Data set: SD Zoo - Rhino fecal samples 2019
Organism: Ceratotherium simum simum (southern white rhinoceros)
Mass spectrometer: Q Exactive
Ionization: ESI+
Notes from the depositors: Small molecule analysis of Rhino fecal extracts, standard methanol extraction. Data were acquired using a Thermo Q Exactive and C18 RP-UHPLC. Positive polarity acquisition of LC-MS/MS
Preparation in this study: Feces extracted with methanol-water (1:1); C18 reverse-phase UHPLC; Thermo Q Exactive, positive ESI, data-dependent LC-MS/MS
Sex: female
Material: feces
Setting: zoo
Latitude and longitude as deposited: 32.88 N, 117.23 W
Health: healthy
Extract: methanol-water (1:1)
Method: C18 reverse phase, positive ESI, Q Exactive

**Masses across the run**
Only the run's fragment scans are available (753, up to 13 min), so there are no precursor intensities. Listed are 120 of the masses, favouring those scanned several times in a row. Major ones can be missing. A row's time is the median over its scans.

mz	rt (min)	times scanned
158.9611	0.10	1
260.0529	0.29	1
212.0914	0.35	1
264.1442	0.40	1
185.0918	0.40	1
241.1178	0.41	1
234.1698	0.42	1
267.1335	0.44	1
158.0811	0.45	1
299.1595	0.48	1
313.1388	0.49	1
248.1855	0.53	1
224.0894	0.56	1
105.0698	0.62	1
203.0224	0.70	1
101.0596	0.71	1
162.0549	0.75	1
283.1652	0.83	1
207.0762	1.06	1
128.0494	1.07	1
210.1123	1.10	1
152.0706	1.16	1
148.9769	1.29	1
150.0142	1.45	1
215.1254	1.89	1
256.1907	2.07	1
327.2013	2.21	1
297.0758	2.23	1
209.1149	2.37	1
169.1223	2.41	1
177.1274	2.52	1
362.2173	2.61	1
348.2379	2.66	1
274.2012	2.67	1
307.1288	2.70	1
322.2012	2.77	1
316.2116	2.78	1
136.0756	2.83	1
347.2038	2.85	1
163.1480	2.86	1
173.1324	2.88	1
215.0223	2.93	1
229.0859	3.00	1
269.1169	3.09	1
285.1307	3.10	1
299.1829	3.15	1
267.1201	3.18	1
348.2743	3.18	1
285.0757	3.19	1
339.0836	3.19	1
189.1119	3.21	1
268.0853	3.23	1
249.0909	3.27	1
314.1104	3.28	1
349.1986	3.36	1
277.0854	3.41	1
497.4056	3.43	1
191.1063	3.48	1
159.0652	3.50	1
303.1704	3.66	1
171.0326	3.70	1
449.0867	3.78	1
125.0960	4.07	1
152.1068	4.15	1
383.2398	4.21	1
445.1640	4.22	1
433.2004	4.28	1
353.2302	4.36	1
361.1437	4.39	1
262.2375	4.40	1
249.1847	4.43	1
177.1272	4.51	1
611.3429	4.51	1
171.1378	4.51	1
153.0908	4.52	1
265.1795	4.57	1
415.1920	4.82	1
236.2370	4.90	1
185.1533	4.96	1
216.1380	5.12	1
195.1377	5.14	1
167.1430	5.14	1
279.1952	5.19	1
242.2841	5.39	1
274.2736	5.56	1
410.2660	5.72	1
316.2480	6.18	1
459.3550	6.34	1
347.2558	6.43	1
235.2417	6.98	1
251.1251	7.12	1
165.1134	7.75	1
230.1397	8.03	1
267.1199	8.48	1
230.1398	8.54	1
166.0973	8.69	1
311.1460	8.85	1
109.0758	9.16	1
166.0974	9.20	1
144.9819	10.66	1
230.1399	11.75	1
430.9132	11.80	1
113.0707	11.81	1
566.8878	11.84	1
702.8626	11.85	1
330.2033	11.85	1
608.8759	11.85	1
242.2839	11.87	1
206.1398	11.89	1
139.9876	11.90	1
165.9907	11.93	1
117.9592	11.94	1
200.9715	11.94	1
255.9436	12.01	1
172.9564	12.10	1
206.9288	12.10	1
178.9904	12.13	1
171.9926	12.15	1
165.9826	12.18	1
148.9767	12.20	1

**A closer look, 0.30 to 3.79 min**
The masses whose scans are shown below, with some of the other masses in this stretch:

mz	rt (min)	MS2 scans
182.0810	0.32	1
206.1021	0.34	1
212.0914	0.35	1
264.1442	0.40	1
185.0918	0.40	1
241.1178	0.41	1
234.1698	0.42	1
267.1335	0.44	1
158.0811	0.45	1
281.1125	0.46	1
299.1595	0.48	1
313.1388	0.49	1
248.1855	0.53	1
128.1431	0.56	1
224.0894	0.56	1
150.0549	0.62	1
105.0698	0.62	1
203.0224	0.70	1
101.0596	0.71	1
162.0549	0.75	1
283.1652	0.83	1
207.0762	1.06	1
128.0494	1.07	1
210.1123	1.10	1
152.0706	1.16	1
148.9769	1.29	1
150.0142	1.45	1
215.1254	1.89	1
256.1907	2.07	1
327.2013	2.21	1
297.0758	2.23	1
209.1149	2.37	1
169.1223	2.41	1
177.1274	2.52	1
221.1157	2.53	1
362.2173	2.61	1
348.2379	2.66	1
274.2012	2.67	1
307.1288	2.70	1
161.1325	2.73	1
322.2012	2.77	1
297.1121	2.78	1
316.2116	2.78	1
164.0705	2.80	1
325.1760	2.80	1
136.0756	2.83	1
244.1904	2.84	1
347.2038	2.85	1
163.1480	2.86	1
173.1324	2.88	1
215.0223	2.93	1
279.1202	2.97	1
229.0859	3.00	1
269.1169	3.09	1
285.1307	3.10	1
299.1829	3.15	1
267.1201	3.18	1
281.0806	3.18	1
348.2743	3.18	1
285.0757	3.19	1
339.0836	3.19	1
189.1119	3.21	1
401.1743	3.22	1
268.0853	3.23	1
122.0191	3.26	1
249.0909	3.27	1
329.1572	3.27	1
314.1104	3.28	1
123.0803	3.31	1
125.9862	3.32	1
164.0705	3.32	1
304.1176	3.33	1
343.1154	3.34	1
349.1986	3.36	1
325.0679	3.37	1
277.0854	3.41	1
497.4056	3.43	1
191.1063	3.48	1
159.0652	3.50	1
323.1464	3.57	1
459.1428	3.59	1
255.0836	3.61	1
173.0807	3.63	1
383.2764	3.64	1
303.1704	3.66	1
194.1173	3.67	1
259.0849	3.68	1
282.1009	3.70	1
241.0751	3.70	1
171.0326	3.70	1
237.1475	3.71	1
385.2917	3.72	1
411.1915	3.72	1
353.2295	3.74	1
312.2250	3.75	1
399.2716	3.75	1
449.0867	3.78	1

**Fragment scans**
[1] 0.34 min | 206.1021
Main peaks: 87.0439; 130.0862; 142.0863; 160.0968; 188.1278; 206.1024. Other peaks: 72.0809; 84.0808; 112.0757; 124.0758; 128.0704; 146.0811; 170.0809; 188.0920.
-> C8H16NO5+; most likely C8H15NO5 as [M+H]+. No structure assigned.
Fragment ions:
  206.1024 precursor
  188.0920 C8H14NO4+ (loss of H2O)
  170.0809 C8H12NO3+ (loss of 2 H2O)
  160.0968 C7H14NO3+ (loss of CH2O2)
  146.0811 C6H12NO3+ (loss of C2H4O2)
  142.0863 C7H12NO2+ (loss of CH2O2 + H2O)
  130.0862 C6H12NO2+ (loss of C2H4O3)
  128.0704 C6H10NO2+ (loss of C2H6O3)
  124.0758 C7H10NO+
  112.0757 C6H10NO+ (loss of C2H6O4)
  87.0439 C4H7O2+ (loss of C4H9NO3)
  84.0808 C5H10N+ (loss of C3H6O5)
  72.0809 C4H10N+ (loss of C4H6O5)
Candidates for C8H15NO5 [M+H]+, with the chance of each:
  CC(O)C(NCCCC(=O)O)C(=O)O (in silico), p=9%
  O=C(O)CCCNC(CCO)C(=O)O (in silico), p=3%
  something else, p=88%

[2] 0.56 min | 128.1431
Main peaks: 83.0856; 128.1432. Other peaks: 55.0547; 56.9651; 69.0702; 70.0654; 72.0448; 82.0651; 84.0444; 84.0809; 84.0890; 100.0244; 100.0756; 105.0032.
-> Ion formula C8H18N+; adduct and structure open.
Fragment ions:
  128.1432 precursor
  83.0856 C6H11+ (loss of C2H7N)
  55.0547 C4H7+ (loss of C4H11N)

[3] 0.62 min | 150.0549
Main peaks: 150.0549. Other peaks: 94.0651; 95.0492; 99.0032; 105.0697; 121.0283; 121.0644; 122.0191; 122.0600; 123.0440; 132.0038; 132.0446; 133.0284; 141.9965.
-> Ion formula C8H8NO2+; adduct and structure open.
Fragment ions:
  150.0549 precursor
  133.0284 C8H5O2+ (loss of NH3)
  132.0446 C8H6NO+ (loss of H2O)
  123.0440 C7H7O2+ (loss of HCN)
  122.0600 C7H8NO+ (loss of CO)
  121.0283 C7H5O2+ (loss of CH3N)
  95.0492 C6H7O+ (loss of C2HNO)
  94.0651 C6H8N+ (loss of C2O2)

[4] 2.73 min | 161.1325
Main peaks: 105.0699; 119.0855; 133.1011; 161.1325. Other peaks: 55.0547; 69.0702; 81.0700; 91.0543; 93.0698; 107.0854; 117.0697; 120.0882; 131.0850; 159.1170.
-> Ion formula C12H17+; adduct and structure open.
Fragment ions:
  161.1325 precursor
  133.1011 C10H13+ (loss of C2H4)
  119.0855 C9H11+ (loss of C3H6)
  105.0699 C8H9+ (loss of C4H8)
  93.0698 C7H9+ (loss of C5H8)
  91.0543 C7H7+ (loss of C5H10)
  81.0700 C6H9+ (loss of C6H8)
  69.0702 C5H9+ (loss of C7H8)
  55.0547 C4H7+ (loss of C8H10)

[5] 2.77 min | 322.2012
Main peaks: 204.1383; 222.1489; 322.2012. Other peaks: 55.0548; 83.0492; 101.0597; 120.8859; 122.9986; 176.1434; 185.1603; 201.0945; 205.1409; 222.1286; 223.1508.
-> Ion formula C18H28NO4+; adduct and structure open.
Fragment ions:
  322.2012 precursor
  222.1489 C13H20NO2+ (loss of C5H8O2)
  222.1286 C16H16N+
  204.1383 C13H18NO+ (loss of C5H10O3)
  176.1434 C12H18N+ (loss of C6H10O4)
  101.0597 C5H9O2+
  83.0492 C5H7O+
  55.0548 C4H7+

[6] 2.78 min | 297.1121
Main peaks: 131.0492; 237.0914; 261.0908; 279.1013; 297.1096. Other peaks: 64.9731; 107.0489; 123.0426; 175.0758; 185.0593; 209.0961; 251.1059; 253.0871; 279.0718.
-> Ion formula C18H17O4+; adduct and structure open.
Fragment ions:
  297.1096 precursor
  279.1013 C18H15O3+ (loss of H2O)
  261.0908 C18H13O2+ (loss of 2 H2O)
  251.1059 C17H15O2+ (loss of CH2O2)
  237.0914 C16H13O2+ (loss of C2H4O2)
  209.0961 C15H13O+ (loss of C3H4O3)
  185.0593 C12H9O2+ (loss of C6H8O2)
  175.0758 C11H11O2+ (loss of C7H6O2)
  131.0492 C9H7O+ (loss of C9H10O3)
  107.0489 C7H7O+ (loss of C11H10O3)

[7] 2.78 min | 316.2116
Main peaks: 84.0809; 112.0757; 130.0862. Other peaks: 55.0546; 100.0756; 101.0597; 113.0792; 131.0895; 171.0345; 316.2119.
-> C16H30NO5+; most likely C16H29NO5 as [M+H]+. No structure assigned.
Fragment ions:
  316.2119 precursor
  130.0862 C6H12NO2+ (loss of C10H18O3)
  112.0757 C6H10NO+
  101.0597 C5H9O2+
  84.0809 C5H10N+

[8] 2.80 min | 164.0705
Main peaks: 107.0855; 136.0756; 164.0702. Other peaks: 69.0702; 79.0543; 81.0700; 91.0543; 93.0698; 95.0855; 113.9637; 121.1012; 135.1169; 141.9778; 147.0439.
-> Ion formula C9H10NO2+; adduct and structure open.
Fragment ions:
  164.0702 precursor
  136.0756 C8H10NO+ (loss of CO)
  93.0698 C7H9+ (loss of C2HNO2)
  91.0543 C7H7+ (loss of C2H3NO2)
  81.0700 C6H9+ (loss of C3HNO2)
Candidates for C9H11NO3 [M+H-H2O]+, with the chance of each:
  Tyrosine, NC(Cc1ccc(O)cc1)C(=O)O, p=15%
  2-(2-imino-6-oxocyclohexylidene)propanoic acid, CC(C(=O)O)=C1C(=N)CCCC1=O, p=5%
  CC(=O)c1c(CO)cnc(C)c1O, p=4%
  3-Hydroxyphenylalanine, NC(Cc1cccc(O)c1)C(=O)O, p=3%
  something else, p=73%

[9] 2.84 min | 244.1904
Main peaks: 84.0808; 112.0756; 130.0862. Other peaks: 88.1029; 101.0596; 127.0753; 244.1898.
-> C13H26NO3+; most likely C13H25NO3 as [M+H]+. No structure assigned.
Fragment ions:
  244.1898 precursor
  130.0862 C6H12NO2+ (loss of C7H14O)
  127.0753 C7H11O2+ (loss of C6H15NO)
  112.0756 C6H10NO+ (loss of C7H16O2)
  101.0596 C5H9O2+ (loss of C8H17NO)
  84.0808 C5H10N+ (loss of C8H16O3)

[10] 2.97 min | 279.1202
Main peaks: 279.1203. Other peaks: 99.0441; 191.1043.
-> Ion formula C13H20NaO5+; adduct and structure open. This ion alone may not settle the call.
Fragment ions:
  279.1203 precursor
  191.1043 C10H16NaO2+ (loss of C3H4O3)
  99.0441 C5H7O2+ (loss of C8H13NaO3)

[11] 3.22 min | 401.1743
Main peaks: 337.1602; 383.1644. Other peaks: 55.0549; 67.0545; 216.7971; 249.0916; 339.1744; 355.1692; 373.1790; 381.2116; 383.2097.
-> The ion is best explained as C26H25O4+.
Fragment ions:
  383.1644 C26H23O3+ (loss of H2O)
  373.1790 C25H25O3+ (loss of CO)
  355.1692 C25H23O2+ (loss of CH2O2)
  339.1744 C25H23O+ (loss of CH2O3)
  249.0916 C17H13O2+ (loss of C9H12O2)
  67.0545 C5H7+
  55.0549 C4H7+

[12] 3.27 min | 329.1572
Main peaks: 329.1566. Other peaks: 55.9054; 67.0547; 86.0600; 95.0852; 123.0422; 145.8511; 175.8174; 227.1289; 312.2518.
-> Ion formula probably C19H22NO4+. The selected precursor is its M+1 isotope peak.

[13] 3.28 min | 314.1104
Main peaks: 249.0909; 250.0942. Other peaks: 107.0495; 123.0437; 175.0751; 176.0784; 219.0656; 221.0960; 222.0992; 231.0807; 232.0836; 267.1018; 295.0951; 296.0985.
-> Ion formula probably C18H17O5+. The selected precursor is its M+1 isotope peak.

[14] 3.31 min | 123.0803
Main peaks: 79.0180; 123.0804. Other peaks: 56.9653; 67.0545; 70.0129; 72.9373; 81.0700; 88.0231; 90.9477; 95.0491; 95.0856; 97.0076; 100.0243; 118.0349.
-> C8H11O+; most likely C8H10O as [M+H]+. No structure assigned.

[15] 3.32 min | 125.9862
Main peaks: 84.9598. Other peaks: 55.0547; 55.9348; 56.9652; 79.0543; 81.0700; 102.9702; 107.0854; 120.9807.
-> Likely calcium adduct ion: CaC3H4NO2+.

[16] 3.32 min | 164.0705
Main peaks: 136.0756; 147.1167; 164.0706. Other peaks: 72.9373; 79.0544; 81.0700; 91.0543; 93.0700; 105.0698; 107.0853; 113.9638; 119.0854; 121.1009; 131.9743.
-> Ion formula probably C9H10NO2+.
Fragment ions:
  164.0706 precursor
  136.0756 C8H10NO+ (loss of CO)
  105.0698 C8H9+ (loss of CHNO2)
  93.0700 C7H9+ (loss of C2HNO2)
  91.0543 C7H7+ (loss of C2H3NO2)
  81.0700 C6H9+ (loss of C3HNO2)
  79.0544 C6H7+ (loss of C3H3NO2)

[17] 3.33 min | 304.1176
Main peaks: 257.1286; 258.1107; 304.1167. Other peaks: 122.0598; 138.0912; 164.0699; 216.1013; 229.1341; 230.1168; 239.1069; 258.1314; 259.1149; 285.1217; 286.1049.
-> Precursor loses C2H2O3 to 230.1168. By mass alone: 138.0912 C8H12NO+, 122.0598 C7H8NO+.

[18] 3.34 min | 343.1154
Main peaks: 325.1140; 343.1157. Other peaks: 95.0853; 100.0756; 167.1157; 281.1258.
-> By mass alone: 100.0756 C5H10NO+, 95.0853 C7H11+.

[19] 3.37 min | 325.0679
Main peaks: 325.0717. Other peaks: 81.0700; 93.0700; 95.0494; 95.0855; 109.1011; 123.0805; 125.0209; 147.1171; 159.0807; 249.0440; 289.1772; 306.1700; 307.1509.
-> By mass alone: 123.0805 C8H11O+, 109.1011 C8H13+, 95.0855 C7H11+, 95.0494 C6H7O+, 93.0700 C7H9+, 81.0700 C6H9+.

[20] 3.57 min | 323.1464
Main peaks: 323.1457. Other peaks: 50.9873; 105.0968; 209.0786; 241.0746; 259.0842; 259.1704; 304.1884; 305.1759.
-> Ion formula probably C15H24NaO6+. A better scan would help confirm this.

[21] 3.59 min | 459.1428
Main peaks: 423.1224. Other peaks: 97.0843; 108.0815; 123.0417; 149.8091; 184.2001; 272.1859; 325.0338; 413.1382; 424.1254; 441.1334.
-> Ion formula probably C27H23O7+. This ion alone may not settle the call.
Fragment ions:
  441.1334 C27H21O6+ (loss of H2O)
  423.1224 C27H19O5+ (loss of 2 H2O)
  413.1382 C26H21O5+ (loss of CH2O2)
  325.0338 C17H9O7+ (loss of C10H14)

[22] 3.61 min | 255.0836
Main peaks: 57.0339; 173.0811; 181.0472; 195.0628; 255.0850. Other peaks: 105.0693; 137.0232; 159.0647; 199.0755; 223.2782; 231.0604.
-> [M+Na]+ of C10H16O6; a weak lead is 1,3-diacetyloxypropan-2-yl propanoate, CCC(=O)OC(COC(C)=O)COC(C)=O or something close to it.
Fragment ions:
  255.0850 precursor
  195.0628 C8H12NaO4+ (loss of C2H4O2)
  181.0472 C7H10NaO4+ (loss of C3H6O2)
  173.0811 C8H13O4+ (loss of C2H3NaO2)
  159.0647 C7H11O4+ (loss of C3H5NaO2)
  137.0232 C7H5O3+
  105.0693 C8H9+
  57.0339 C3H5O+ (loss of C7H11NaO5)
Candidates for C10H16O6 [M+Na]+, with the chance of each:
  1,3-diacetyloxypropan-2-yl propanoate, CCC(=O)OC(COC(C)=O)COC(C)=O, p=23%
  Glycerol 1-propanoate diacetate, CCC(=O)OCC(COC(C)=O)OC(C)=O, p=16%
  something else, p=61%

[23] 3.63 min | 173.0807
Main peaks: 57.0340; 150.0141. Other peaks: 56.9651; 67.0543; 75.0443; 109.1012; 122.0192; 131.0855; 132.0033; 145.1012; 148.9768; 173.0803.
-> Ion formula probably C8H13O4+.
Fragment ions:
  173.0803 precursor
  75.0443 C3H7O2+ (loss of C5H6O2)
  57.0340 C3H5O+ (loss of C5H8O3)

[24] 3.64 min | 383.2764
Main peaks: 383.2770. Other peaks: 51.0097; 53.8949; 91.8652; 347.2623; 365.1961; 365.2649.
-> C20H40NaO5+; most likely C20H40O5 as [M+Na]+. No structure assigned.

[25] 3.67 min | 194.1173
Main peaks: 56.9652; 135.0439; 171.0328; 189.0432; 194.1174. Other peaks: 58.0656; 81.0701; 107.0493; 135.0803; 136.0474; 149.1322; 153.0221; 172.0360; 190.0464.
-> Ion formula C11H16NO2+; adduct and structure open. Much of the strong signal is not assigned to this ion.

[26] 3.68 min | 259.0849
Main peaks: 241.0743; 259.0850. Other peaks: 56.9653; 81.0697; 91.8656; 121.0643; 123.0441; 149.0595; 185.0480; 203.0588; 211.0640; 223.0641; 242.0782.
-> Reads as metal adduct ion.

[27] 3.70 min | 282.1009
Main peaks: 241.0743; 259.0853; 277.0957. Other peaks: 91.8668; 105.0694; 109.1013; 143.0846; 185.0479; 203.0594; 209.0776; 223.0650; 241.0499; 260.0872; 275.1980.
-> Reads as metal adduct ion.

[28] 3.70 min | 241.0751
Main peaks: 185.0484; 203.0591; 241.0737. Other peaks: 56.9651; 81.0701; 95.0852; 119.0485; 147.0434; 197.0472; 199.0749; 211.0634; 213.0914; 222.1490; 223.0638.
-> Precursor loses H2O to 223.0638. By mass alone: 95.0852 C7H11+, 81.0701 C6H9+.

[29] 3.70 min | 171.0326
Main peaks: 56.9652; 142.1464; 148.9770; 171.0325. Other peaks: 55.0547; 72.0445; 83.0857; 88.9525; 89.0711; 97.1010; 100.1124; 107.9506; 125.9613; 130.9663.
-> By mass alone: 55.0547 C4H7+.

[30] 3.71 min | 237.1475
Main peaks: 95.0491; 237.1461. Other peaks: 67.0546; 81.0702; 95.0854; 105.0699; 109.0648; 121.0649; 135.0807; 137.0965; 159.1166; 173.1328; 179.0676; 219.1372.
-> Precursor loses H2O to 219.1372. By mass alone: 173.1328 C13H17+, 159.1166 C12H15+, 137.0965 C9H13O+, 135.0807 C9H11O+, 121.0649 C8H9O+, 109.0648 C7H9O+, 105.0699 C8H9+, 95.0854 C7H11+, 95.0491 C6H7O+, 81.0702 C6H9+, 67.0546 C5H7+. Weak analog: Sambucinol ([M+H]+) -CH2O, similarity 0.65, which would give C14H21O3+.

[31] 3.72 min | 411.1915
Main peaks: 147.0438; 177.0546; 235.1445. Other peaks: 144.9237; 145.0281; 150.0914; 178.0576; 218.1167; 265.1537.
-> [M+H]+ of C23H26N2O5, probably COc1cc(C=CC(=O)NCCCCNC(=O)C=Cc2ccc(O)cc2)ccc1O.
Fragment ions:
  265.1537 C14H21N2O3+ (loss of C9H6O2)
  235.1445 C13H19N2O2+ (*NCCCCNC(=O)C=Cc1ccc(O)cc1)
  177.0546 C10H9O3+ feruloyl acylium
  147.0438 C9H7O2+ coumaroyl acylium
  145.0281 C9H5O2+
Candidates for C23H26N2O5 [M+H]+, with the chance of each:
  COc1cc(C=CC(=O)NCCCCNC(=O)C=Cc2ccc(O)cc2)ccc1O, p=72%
  Coumaroyl feruloylputrescine, COc1cc(C=CC(=O)N(CCCCN)C(=O)C=Cc2ccc(O)cc2)ccc1O, p=4%
  something else, p=24%

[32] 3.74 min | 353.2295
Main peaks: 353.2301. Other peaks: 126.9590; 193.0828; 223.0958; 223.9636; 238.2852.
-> Ion formula probably C18H34NaO5+.

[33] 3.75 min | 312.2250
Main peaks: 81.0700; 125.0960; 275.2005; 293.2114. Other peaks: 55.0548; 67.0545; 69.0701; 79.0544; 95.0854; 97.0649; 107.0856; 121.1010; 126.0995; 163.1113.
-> By mass alone: 107.0856 C8H11+, 97.0649 C6H9O+, 95.0854 C7H11+, 81.0700 C6H9+, 79.0544 C6H7+, 69.0701 C5H9+, 67.0545 C5H7+.

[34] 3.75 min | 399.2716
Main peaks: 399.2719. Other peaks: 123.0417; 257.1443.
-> C20H40NaO6+; most likely C20H40O6 as [M+Na]+. No structure assigned. Class: Fatty Acyls. A better scan would help confirm this.
Fragment ions:
  399.2719 precursor
  123.0417 C5H8NaO2+

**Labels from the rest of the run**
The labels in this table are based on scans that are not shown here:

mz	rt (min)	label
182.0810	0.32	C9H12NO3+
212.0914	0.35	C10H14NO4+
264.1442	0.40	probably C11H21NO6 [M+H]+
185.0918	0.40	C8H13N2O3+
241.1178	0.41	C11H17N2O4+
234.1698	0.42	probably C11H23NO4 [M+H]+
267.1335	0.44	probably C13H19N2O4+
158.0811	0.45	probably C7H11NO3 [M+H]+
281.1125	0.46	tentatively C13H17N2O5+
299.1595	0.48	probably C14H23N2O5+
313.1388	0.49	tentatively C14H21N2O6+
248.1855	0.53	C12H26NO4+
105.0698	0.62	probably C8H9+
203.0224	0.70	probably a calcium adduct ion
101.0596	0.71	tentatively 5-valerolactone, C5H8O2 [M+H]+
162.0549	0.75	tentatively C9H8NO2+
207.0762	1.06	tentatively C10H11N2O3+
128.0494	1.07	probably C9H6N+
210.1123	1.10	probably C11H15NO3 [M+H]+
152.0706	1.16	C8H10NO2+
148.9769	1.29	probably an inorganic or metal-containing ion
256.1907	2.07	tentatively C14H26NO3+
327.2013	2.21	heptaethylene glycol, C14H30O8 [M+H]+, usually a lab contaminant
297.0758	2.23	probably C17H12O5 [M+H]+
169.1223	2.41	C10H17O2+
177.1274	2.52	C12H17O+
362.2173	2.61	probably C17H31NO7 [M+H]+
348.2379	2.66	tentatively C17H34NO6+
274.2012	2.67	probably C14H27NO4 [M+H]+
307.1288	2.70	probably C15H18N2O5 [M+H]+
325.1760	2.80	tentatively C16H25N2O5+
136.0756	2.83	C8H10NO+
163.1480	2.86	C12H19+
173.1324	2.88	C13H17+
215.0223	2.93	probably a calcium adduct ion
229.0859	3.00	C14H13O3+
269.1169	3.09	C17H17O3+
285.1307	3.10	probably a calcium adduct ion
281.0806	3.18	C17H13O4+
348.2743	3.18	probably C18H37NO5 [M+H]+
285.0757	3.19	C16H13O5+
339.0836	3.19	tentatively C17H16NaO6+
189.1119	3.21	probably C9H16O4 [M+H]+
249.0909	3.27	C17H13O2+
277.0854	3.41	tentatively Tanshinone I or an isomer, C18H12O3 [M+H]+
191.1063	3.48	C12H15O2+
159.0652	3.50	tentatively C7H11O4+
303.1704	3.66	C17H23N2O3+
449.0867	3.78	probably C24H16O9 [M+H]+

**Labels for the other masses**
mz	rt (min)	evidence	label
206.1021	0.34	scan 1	probably C8H15NO5 [M+H]+
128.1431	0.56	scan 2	C8H18N+
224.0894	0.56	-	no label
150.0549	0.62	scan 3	C8H8NO2+
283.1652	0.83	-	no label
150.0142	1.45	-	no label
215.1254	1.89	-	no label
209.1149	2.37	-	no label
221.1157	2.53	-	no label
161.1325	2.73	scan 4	C12H17+
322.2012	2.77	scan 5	C18H28NO4+
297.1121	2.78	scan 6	C18H17O4+
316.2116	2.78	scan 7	probably C16H29NO5 [M+H]+
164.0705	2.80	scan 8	C9H10NO2+
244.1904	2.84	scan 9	probably C13H25NO3 [M+H]+
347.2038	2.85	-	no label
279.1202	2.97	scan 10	probably C13H20NaO5+
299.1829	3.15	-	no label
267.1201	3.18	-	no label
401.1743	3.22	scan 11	C26H25O4+
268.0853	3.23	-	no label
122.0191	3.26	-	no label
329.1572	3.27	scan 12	perhaps an isotope peak of C19H22NO4+
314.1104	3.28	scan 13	perhaps an isotope peak of C18H17O5+
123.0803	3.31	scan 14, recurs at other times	probably C8H10O [M+H]+ (perhaps background, or a peak's tail)
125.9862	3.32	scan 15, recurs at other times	probably a calcium adduct ion (perhaps background, or a peak's tail)
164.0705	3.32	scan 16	tentatively C9H10NO2+
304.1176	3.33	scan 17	no label
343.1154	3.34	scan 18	no label
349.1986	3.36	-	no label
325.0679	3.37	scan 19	no label
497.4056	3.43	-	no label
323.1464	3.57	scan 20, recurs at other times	tentatively C15H24NaO6+ (perhaps background, or a peak's tail)
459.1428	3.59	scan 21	tentatively C27H23O7+
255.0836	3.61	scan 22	tentatively 1,3-diacetyloxypropan-2-yl propanoate or an isomer, C10H16O6 [M+Na]+
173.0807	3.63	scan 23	tentatively C8H13O4+
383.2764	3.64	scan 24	probably C20H40O5 [M+Na]+
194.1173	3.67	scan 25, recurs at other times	probably C11H16NO2+ (the spectrum may be mixed) (perhaps background, or a peak's tail)
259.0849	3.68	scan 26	probably a metal adduct ion
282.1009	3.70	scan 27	probably a metal adduct ion
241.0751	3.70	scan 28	no label
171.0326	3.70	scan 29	no label
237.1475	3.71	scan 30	no label
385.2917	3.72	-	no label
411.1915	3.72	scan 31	likely COc1cc(C=CC(=O)NCCCCNC(=O)C=Cc2ccc(O)cc2)ccc1O, C23H26N2O5 [M+H]+
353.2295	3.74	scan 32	tentatively C18H34NaO5+
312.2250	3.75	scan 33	no label
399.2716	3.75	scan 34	probably C20H40O6 [M+Na]+